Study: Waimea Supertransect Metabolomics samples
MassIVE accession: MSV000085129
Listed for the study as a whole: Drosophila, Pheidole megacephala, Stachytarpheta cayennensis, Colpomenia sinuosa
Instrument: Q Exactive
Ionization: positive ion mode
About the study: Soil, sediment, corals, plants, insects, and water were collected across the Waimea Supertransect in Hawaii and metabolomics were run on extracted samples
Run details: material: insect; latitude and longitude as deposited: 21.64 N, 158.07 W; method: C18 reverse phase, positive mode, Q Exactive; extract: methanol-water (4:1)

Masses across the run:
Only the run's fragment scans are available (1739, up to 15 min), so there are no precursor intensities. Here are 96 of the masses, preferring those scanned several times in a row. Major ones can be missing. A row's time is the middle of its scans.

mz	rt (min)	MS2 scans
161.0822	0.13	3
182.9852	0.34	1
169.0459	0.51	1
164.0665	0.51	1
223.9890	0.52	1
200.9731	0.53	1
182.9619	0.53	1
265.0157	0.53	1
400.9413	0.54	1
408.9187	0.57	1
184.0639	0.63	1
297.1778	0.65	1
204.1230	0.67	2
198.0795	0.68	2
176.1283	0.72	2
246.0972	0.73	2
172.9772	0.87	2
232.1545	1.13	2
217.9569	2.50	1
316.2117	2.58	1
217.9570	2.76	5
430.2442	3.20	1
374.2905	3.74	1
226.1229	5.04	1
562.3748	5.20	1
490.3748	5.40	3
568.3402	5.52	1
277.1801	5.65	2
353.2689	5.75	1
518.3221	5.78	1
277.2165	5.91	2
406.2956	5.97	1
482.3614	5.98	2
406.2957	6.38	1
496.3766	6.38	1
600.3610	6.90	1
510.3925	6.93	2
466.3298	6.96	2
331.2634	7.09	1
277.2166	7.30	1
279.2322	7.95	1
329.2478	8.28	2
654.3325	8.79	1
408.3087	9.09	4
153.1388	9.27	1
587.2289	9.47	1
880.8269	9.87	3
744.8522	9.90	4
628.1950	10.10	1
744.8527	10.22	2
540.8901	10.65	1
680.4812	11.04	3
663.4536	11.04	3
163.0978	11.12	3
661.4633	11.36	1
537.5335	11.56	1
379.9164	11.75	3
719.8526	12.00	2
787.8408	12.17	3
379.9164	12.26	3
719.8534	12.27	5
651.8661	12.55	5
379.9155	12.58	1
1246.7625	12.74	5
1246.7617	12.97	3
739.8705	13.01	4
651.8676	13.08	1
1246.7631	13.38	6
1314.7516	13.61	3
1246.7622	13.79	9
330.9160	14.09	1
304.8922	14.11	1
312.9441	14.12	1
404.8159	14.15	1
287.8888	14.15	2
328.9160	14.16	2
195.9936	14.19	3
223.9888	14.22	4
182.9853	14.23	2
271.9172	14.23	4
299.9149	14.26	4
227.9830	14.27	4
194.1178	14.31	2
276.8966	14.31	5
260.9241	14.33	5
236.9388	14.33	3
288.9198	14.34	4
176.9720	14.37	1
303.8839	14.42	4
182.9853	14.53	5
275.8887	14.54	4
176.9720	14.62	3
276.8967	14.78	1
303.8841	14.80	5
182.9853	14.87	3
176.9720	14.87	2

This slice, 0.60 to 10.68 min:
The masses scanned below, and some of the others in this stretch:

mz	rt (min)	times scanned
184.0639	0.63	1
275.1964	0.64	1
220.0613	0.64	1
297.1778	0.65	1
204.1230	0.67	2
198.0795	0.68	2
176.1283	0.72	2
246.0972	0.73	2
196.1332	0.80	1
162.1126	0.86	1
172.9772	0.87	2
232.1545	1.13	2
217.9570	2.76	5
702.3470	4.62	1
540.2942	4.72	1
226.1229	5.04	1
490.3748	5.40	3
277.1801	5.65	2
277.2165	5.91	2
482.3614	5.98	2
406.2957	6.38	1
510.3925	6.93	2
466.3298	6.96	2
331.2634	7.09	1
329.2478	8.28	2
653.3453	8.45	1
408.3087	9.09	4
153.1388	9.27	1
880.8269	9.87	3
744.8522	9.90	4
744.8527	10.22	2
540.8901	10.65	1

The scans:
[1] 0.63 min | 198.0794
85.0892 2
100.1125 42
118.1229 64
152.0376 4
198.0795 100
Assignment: Tentative composition C6H16NO4S+. (p = 0.83). Likely class: Organic sulfuric acids and derivatives.
Peak formulas, by exact mass:
100.1125 C6H14N+ loss of H2O4S
118.1229 C6H16NO+ loss of SO3
152.0376 C4H10NO3S+ loss of C2H6O
198.0795 C6H16NO4S+ precursor
Ranked candidates for C6H16NO4S [M]+:
21% CC(C[N+](C)(C)C)OS(=O)(=O)O (in silico)
79% not listed

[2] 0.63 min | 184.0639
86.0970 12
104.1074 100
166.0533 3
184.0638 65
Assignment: Tentative composition C5H14NO4S+. (p = 0.67).
Peak formulas, by exact mass:
86.0970 C5H12N+ loss of H2O4S
104.1074 C5H14NO+ loss of SO3
184.0638 C5H14NO4S+ precursor
Ranked candidates for C5H13NO4S [M+H]+:
27% choline sulfate, C[N+](C)(C)CCOS(=O)(=O)[O-]
9% CCCNCCOS(=O)(=O)O (in silico)
64% not listed

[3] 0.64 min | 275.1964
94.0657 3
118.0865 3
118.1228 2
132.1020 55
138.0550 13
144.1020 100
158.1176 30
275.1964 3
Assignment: Tentative composition C13H27N2O4+. (p = 0.55).
Peak formulas, by exact mass:
132.1020 C6H14NO2+ loss of C7H13NO2
138.0550 C7H8NO2+
144.1020 C7H14NO2+ loss of C6H13NO2
158.1176 C8H16NO2+ loss of C5H11NO2
275.1964 C13H27N2O4+ precursor

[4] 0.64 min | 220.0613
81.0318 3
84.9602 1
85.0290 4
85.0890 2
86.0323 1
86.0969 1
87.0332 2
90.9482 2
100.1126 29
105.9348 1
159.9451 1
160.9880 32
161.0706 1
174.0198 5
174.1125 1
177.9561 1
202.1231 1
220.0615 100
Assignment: Tentative composition C6H15NNaO4S+. Another ion of the same compound would help confirm this. (p = 0.82).
Peak formulas, by exact mass:
81.0318 C3H6NaO+ loss of C3H9NO3S
85.0290 C4H5O2+
86.0969 C5H12N+ loss of CH3NaO4S
100.1126 C6H14N+ loss of HNaO4S
160.9880 C3H6NaO4S+ loss of C3H9N
174.0198 C4H9NNaO3S+ loss of C2H6O
220.0615 C6H15NNaO4S+ precursor

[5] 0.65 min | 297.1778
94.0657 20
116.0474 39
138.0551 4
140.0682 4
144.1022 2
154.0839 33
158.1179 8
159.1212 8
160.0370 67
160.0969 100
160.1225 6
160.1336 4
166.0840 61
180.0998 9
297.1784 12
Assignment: No formula scored well. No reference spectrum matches.

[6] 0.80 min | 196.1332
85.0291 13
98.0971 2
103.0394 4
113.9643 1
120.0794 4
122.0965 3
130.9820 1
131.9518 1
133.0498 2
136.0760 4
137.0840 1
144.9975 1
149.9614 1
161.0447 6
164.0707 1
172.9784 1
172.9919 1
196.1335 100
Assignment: Tentative composition C11H18NO2+. (p = 0.84).
Peak formulas, by exact mass:
85.0291 C4H5O2+ loss of C7H13N
98.0971 C6H12N+ loss of C5H6O2
122.0965 C8H12N+ loss of C3H6O2
136.0760 C8H10NO+ loss of C3H8O
196.1335 C11H18NO2+ precursor

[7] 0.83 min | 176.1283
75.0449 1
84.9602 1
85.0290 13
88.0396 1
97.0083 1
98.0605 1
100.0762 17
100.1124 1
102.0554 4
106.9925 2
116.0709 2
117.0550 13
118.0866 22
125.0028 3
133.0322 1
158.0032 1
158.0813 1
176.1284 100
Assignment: Ion formula C8H18NO3+; adduct and structure open. (p = 0.97).
Peak formulas, by exact mass:
85.0290 C4H5O2+
98.0605 C5H8NO+
100.0762 C5H10NO+ loss of C3H8O2
102.0554 C4H8NO2+ loss of C4H10O
116.0709 C5H10NO2+ loss of C3H8O
117.0550 C5H9O3+ loss of C3H9N
118.0866 C5H12NO2+ loss of C3H6O
176.1284 C8H18NO3+ precursor
Ranked candidates for C8H18NO3 [M]+:
16% C[N+](C)(C)CC(=O)OCCCO (in silico)
3% COCCOC(=O)C[N+](C)(C)C (in silico)
81% not listed

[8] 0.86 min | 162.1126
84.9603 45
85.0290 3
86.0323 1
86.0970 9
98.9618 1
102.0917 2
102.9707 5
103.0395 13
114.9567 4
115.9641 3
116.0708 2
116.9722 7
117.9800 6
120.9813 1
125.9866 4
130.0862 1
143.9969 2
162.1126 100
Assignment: Ion formula C7H16NO3+; adduct and structure open.

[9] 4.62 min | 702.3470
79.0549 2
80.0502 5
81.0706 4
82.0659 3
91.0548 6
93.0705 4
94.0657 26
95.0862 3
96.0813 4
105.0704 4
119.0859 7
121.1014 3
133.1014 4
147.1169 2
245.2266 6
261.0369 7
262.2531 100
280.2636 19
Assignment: Tentative composition C30H57NO15P+. (p = 0.77).
Peak formulas, by exact mass:
80.0502 C5H6N+
91.0548 C7H7+
94.0657 C6H8N+
96.0813 C6H10N+
119.0859 C9H11+
133.1014 C10H13+
245.2266 C18H29+
261.0369 C6H14O9P+
262.2531 C18H32N+
280.2636 C18H34NO+

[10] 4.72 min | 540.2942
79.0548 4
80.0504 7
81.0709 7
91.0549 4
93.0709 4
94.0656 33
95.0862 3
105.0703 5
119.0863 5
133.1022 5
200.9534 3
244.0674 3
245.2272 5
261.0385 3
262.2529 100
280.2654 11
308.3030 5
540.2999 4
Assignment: Likely formula C24H46NO10P ([M+H]+, ion C24H47NO10P+). (p = 0.73).
Peak formulas, by exact mass:
80.0504 C5H6N+
81.0709 C6H9+
91.0549 C7H7+
93.0709 C7H9+
94.0656 C6H8N+
105.0703 C8H9+
119.0863 C9H11+
133.1022 C10H13+
245.2272 C18H29+
262.2529 C18H32N+
280.2654 C18H34NO+
540.2999 C24H47NO10P+ precursor

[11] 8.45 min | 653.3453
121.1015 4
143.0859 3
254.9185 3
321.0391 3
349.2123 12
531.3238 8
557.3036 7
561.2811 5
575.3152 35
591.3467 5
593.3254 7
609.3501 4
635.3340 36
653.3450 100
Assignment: Losses from the precursor: C2H4O2 to 593.3254. Ranked ion formulas (unconfirmed): C36H49N2O9+, score 0.42. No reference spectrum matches.

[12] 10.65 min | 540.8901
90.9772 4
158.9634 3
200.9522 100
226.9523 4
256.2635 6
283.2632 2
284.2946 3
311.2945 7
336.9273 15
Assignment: Likely inorganic or metal-containing ion. (p = 0.80)

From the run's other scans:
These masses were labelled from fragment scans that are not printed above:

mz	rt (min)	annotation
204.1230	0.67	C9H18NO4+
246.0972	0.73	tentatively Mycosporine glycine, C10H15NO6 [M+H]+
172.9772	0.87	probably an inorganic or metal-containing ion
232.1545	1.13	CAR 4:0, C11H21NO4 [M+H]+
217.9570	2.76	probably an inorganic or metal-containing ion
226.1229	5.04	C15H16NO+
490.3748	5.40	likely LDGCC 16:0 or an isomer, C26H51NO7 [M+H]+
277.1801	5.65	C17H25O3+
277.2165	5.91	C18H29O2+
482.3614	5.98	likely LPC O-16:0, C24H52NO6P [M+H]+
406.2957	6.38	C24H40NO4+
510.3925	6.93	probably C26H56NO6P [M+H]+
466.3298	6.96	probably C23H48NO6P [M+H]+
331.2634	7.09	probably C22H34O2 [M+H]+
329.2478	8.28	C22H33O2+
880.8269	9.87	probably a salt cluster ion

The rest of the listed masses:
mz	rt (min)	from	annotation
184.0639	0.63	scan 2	tentatively C5H14NO4S+
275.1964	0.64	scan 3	tentatively C13H27N2O4+
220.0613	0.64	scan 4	tentatively C6H15NNaO4S+
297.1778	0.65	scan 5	unknown
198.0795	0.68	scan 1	tentatively C6H16NO4S+
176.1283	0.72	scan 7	C8H18NO3+
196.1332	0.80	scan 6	tentatively C11H18NO2+
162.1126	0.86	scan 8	probably C7H16NO3+
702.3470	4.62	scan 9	tentatively C30H57NO15P+
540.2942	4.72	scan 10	probably C24H46NO10P [M+H]+
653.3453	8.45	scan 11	unknown
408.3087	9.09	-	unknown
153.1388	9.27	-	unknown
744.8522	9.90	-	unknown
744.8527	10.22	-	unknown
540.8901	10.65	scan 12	probably an inorganic or metal-containing ion